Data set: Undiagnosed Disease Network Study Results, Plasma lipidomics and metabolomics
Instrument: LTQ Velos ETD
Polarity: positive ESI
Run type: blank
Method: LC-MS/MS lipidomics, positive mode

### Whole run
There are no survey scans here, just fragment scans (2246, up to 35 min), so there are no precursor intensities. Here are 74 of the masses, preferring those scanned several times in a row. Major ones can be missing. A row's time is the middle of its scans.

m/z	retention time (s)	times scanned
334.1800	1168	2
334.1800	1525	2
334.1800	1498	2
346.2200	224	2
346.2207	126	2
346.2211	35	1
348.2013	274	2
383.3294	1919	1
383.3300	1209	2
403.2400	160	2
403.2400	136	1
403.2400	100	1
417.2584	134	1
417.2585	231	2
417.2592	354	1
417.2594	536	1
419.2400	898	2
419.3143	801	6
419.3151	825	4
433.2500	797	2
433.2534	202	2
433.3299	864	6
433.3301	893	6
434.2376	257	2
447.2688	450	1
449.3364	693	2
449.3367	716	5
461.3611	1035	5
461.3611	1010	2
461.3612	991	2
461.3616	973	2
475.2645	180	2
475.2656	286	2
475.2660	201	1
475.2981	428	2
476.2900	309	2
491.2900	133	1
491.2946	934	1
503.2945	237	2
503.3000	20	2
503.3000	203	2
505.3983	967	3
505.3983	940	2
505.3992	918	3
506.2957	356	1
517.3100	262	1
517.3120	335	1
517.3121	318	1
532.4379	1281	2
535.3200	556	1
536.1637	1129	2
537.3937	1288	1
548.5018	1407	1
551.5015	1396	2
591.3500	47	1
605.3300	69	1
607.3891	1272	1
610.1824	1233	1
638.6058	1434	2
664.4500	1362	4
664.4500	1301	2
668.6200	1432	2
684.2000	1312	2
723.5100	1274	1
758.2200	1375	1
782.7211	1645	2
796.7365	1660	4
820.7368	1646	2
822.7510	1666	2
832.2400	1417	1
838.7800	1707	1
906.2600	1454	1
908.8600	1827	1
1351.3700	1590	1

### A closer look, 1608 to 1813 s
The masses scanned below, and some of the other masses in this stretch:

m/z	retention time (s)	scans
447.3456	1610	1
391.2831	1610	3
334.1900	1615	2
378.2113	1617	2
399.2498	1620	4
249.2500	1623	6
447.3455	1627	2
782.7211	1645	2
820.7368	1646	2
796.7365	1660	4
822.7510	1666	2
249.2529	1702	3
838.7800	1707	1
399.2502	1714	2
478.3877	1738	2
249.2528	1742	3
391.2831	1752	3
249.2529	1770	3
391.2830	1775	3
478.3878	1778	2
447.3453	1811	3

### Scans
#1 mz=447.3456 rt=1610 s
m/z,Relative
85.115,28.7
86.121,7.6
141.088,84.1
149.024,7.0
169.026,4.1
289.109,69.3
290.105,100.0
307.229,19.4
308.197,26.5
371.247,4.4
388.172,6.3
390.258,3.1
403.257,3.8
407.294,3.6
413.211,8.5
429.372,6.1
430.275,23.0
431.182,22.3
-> Ion formula probably C28H47O4+. Some main peaks are unassigned, so the spectrum may be mixed.

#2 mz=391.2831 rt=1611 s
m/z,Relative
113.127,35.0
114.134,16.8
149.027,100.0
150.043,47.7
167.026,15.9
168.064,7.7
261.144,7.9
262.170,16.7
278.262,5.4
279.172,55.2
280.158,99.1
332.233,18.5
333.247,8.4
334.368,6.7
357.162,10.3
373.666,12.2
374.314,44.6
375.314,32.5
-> Ion formula probably C24H39O4+. Some main peaks are unassigned, so the spectrum may be mixed.

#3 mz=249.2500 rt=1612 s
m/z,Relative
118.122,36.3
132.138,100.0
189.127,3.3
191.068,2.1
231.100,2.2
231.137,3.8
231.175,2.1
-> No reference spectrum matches. No formula scored well.

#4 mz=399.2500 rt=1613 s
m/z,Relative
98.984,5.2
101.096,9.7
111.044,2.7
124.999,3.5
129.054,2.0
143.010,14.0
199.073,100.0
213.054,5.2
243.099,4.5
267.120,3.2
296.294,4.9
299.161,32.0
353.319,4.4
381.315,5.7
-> Level 3: C18H39O7P | [M+H]+ | Tri(butoxyethyl)phosphate or isomer | CCCCOCCOP(=O)(OCCOCCCC)OCCOCCCC. Class: Organic acids and derivatives / Organic phosphoric acids and derivatives.
Fragment ions:
98.984: H4O4P+
101.096: C6H13O+
124.999: C2H6O4P+
143.010: C2H8O5P+
199.073: C6H16O5P+
243.099: C8H20O6P+ loss of C10H20O
299.161: C12H28O6P+ loss of C6H12O

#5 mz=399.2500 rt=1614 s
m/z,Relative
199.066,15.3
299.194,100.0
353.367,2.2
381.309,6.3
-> The ion is C18H40O7P+. This scan alone may not settle the call. Some main peaks are unassigned, so the spectrum may be mixed.

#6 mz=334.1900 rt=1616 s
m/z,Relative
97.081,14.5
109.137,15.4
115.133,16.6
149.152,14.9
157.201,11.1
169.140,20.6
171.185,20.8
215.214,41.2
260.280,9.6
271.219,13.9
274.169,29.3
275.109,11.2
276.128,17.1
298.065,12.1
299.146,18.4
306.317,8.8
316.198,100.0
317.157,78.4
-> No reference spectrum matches. No formula scored well. Neutral losses: C2H4O2 to 274.169. By mass alone: 171.185 C10H23N2+.

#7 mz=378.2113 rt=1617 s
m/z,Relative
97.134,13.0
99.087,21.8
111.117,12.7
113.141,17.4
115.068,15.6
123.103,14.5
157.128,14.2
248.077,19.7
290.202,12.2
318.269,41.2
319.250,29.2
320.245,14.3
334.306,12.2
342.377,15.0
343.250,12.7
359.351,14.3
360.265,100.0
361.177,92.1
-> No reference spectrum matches. No formula scored well. By mass alone: 111.117 C8H15+.

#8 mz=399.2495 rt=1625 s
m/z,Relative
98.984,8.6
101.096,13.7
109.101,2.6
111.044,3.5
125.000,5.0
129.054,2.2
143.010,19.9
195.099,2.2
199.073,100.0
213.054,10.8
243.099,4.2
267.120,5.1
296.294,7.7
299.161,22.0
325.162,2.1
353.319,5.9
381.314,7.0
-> Formula C18H39O7P, ion [M+H]+. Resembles Tri(butoxyethyl)phosphate (CCCCOCCOP(=O)(OCCOCCCC)OCCOCCCC) but not peak for peak; possibly an isomer. Class: Organic acids and derivatives / Organic phosphoric acids and derivatives.
Fragment ions:
98.984: H4O4P+
101.096: C6H13O+
125.000: C2H6O4P+
143.010: C2H8O5P+
199.073: C6H16O5P+
243.099: C8H20O6P+ loss of C10H20O
299.161: C12H28O6P+ loss of C6H12O

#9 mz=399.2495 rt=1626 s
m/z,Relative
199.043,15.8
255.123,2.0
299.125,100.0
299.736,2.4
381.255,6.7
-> Likely Tri(butoxyethyl)phosphate, CCCCOCCOP(=O)(OCCOCCCC)OCCOCCCC (C18H39O7P, [M+H]+). Confidence 0.85. Class: Organic phosphoric acids and derivatives. This scan alone may not settle the call.
Fragment ions:
299.125: C11H24O7P+ loss of C7H16
Possible structures for C18H39O7P [M+H]+ (probability):
Tri(butoxyethyl)phosphate, CCCCOCCOP(=O)(OCCOCCCC)OCCOCCCC (0.85)
something else (0.15)

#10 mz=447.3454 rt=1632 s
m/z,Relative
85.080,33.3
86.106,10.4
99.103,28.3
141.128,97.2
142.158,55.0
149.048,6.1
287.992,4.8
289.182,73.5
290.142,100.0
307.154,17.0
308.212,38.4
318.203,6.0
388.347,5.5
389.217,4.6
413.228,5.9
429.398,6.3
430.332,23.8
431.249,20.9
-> Ion formula probably C28H47O4+. Some main peaks are unassigned, so the spectrum may be mixed.

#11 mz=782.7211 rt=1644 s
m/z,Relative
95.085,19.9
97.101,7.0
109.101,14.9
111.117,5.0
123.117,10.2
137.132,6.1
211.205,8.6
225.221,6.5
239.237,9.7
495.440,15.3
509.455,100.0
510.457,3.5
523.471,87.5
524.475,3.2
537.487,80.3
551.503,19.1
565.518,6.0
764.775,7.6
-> [M+NH4]+ of TG 45:0, C48H92O6 (rule-based lipid annotation).
Fragment ions:
95.085: C7H11+
97.101: C7H13+
109.101: C8H13+
111.117: C8H15+
123.117: C9H15+
137.132: C10H17+
211.205: C14H27O+
225.221: C15H29O+
239.237: C16H31O+
495.440: C31H59O4+
509.455: C32H61O4+
523.471: C33H63O4+
537.487: C34H65O4+
551.503: C35H67O4+
565.518: C36H69O4+

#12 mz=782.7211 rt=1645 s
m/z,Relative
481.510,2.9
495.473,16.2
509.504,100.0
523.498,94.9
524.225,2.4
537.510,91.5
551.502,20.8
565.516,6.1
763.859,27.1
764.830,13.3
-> The ion is C48H96NO6+. Confidence 0.97. Class: Glycerolipids.
Fragment ions:
551.502: C35H67O4+
565.516: C36H69O4+

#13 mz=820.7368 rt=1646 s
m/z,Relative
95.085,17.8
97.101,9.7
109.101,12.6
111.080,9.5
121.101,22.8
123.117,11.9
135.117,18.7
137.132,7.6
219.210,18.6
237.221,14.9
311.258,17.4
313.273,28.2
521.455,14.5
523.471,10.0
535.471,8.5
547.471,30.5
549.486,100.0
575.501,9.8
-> [M+NH4]+ of TG 48:2, C51H94O6 (rule-based lipid annotation). Only the total of carbons and double bonds is known.
Fragment ions:
95.085: C7H11+
97.101: C7H13+
109.101: C8H13+
111.080: C7H11O+
121.101: C9H13+
123.117: C9H15+
135.117: C10H15+
137.132: C10H17+
219.210: C16H27+
237.221: C16H29O+
311.258: C19H35O3+
313.273: C19H37O3+
521.455: C33H61O4+
523.471: C33H63O4+
535.471: C34H63O4+
547.471: C35H63O4+
549.486: C35H65O4+
575.501: C37H67O4+

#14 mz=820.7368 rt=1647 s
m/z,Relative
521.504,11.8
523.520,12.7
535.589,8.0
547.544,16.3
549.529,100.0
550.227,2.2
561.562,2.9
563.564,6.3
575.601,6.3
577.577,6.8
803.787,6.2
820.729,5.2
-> Ion formula probably C51H98NO6+. This scan alone may not settle the call.

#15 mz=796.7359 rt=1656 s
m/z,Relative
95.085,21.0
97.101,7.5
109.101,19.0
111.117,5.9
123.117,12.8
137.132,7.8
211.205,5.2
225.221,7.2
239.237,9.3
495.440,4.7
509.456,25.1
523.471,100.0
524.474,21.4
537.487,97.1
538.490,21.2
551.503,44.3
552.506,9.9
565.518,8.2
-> Lipid: TG 46:0 (C49H94O6, [M+NH4]+). Only the total of carbons and double bonds is known.
Fragment ions:
95.085: C7H11+
97.101: C7H13+
109.101: C8H13+
111.117: C8H15+
123.117: C9H15+
137.132: C10H17+
211.205: C14H27O+
225.221: C15H29O+
239.237: C16H31O+
495.440: C31H59O4+
509.456: C32H61O4+
523.471: C33H63O4+
537.487: C34H65O4+
551.503: C35H67O4+
565.518: C36H69O4+

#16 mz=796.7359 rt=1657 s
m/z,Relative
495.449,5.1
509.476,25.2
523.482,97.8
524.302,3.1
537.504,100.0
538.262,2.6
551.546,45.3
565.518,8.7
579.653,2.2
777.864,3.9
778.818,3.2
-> Ion formula probably C49H98NO6+.

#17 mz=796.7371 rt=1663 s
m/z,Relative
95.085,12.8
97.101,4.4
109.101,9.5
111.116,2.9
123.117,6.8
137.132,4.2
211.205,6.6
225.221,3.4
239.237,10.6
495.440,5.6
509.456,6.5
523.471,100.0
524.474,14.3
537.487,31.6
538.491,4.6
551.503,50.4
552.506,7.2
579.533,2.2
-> Level 3: TG 46:0 | C49H94O6 | [M+NH4]+. Sum composition; the individual chains are not resolved.
Fragment ions:
95.085: C7H11+
97.101: C7H13+
109.101: C8H13+
123.117: C9H15+
137.132: C10H17+
211.205: C14H27O+
239.237: C16H31O+
495.440: C31H59O4+
509.456: C32H61O4+
523.471: C33H63O4+
537.487: C34H65O4+
551.503: C35H67O4+

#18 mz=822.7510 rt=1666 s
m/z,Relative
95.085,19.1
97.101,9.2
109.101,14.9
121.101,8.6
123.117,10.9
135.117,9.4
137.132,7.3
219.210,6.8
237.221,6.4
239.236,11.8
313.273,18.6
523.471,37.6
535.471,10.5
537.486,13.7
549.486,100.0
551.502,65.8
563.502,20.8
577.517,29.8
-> triacylglycerol; TG 48:1; C51H96O6; [M+NH4]+. Only the total of carbons and double bonds is known.
Fragment ions:
95.085: C7H11+
97.101: C7H13+
109.101: C8H13+
121.101: C9H13+
123.117: C9H15+
135.117: C10H15+
137.132: C10H17+
219.210: C16H27+
237.221: C16H29O+
239.236: C16H31O+
313.273: C19H37O3+
523.471: C33H63O4+
535.471: C34H63O4+
537.486: C34H65O4+
549.486: C35H65O4+
551.502: C35H67O4+
563.502: C36H67O4+
577.517: C37H69O4+

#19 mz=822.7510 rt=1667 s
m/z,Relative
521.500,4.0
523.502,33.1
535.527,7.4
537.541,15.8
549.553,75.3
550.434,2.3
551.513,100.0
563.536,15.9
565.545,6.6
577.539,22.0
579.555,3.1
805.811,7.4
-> Ion formula probably C51H100NO6+. This scan alone may not settle the call.

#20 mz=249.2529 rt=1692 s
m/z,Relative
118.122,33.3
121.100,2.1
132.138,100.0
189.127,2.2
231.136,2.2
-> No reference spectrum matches. No formula scored well. By mass alone: 132.138 C7H18NO+, 118.122 C6H16NO+.

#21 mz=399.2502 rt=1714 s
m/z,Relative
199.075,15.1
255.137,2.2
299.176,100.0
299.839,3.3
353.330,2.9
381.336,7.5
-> Likely Tri(butoxyethyl)phosphate, CCCCOCCOP(=O)(OCCOCCCC)OCCOCCCC (C18H39O7P, [M+H]+). Confidence 0.85. Class: Organic phosphoric acids and derivatives. This scan alone may not settle the call.
Fragment ions:
299.176: C16H28O3P+
Possible structures for C18H39O7P [M+H]+ (probability):
Tri(butoxyethyl)phosphate, CCCCOCCOP(=O)(OCCOCCCC)OCCOCCCC (0.85)
something else (0.15)

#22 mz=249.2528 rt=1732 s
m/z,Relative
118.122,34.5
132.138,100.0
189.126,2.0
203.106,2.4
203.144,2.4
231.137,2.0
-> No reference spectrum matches. No formula scored well. By mass alone: 132.138 C7H18NO+, 118.122 C6H16NO+.

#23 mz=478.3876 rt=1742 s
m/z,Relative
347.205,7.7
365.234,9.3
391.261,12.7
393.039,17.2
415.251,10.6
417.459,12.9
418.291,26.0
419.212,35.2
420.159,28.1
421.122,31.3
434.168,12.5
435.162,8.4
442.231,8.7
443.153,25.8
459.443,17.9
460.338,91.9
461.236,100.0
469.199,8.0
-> Ion formula probably C29H52NO4+. This scan alone may not settle the call.

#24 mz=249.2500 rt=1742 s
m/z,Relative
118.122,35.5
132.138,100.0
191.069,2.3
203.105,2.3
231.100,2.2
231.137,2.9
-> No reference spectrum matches. No formula scored well.

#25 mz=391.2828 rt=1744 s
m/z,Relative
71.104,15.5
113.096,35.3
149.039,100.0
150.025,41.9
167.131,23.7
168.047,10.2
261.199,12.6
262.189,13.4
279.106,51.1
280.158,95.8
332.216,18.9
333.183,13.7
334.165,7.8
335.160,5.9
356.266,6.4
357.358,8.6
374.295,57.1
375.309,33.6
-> Ion formula probably C24H39O4+. Some main peaks are unassigned, so the spectrum may be mixed.

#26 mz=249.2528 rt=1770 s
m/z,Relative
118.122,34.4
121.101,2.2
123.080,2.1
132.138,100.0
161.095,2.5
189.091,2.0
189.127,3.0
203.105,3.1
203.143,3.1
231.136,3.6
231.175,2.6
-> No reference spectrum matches. No formula scored well. By mass alone: 132.138 C7H18NO+, 118.122 C6H16NO+.

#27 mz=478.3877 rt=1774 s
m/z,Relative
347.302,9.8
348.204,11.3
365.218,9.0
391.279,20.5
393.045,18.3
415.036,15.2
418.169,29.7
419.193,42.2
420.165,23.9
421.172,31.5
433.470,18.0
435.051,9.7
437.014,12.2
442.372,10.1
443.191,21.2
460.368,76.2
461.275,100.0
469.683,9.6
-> Ion formula probably C29H52NO4+. This scan alone may not settle the call.

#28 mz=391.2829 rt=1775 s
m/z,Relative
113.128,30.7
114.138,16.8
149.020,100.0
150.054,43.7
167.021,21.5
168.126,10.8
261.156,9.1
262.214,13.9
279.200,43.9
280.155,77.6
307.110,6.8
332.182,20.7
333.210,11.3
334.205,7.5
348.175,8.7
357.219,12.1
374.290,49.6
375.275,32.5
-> Ion formula probably C24H39O4+. Some main peaks are unassigned, so the spectrum may be mixed.

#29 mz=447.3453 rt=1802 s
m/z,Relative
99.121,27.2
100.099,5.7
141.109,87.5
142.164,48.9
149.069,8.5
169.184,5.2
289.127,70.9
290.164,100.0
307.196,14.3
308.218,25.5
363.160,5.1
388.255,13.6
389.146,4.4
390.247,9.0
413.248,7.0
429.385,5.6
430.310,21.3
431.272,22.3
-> Ion formula probably C28H47O4+. This scan alone may not settle the call. Some main peaks are unassigned, so the spectrum may be mixed.

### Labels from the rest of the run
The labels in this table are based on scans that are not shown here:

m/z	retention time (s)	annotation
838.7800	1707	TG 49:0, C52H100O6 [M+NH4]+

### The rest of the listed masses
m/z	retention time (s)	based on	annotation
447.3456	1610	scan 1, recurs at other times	tentatively C28H47O4+ (the spectrum may be mixed) (perhaps background, or a peak's tail)
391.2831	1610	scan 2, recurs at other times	tentatively C24H39O4+ (the spectrum may be mixed) (perhaps background, or a peak's tail)
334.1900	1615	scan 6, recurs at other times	unknown (perhaps background, or a peak's tail)
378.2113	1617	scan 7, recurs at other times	unknown (perhaps background, or a peak's tail)
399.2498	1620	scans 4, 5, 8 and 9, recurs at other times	likely Tri(butoxyethyl)phosphate, C18H39O7P [M+H]+, usually a lab contaminant (perhaps background, or a peak's tail)
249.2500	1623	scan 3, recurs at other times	unknown (perhaps background, or a peak's tail)
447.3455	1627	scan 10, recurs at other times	tentatively C28H47O4+ (the spectrum may be mixed) (perhaps background, or a peak's tail)
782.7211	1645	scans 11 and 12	TG 45:0, C48H92O6 [M+NH4]+
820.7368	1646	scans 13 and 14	TG 48:2, C51H94O6 [M+NH4]+
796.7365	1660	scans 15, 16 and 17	TG 46:0, C49H94O6 [M+NH4]+
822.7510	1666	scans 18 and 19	TG 48:1, C51H96O6 [M+NH4]+
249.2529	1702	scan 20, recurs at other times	unknown (perhaps background, or a peak's tail)
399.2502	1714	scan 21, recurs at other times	likely Tri(butoxyethyl)phosphate, C18H39O7P [M+H]+, usually a lab contaminant (perhaps background, or a peak's tail)
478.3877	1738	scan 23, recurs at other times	tentatively C29H52NO4+ (perhaps background, or a peak's tail)
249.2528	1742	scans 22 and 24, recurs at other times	unknown (perhaps background, or a peak's tail)
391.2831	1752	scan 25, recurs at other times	tentatively C24H39O4+ (the spectrum may be mixed) (perhaps background, or a peak's tail)
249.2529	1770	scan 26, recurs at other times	unknown (perhaps background, or a peak's tail)
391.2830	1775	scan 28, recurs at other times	tentatively C24H39O4+ (the spectrum may be mixed) (perhaps background, or a peak's tail)
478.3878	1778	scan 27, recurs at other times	tentatively C29H52NO4+ (perhaps background, or a peak's tail)
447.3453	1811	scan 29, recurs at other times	tentatively C28H47O4+ (the spectrum may be mixed) (perhaps background, or a peak's tail)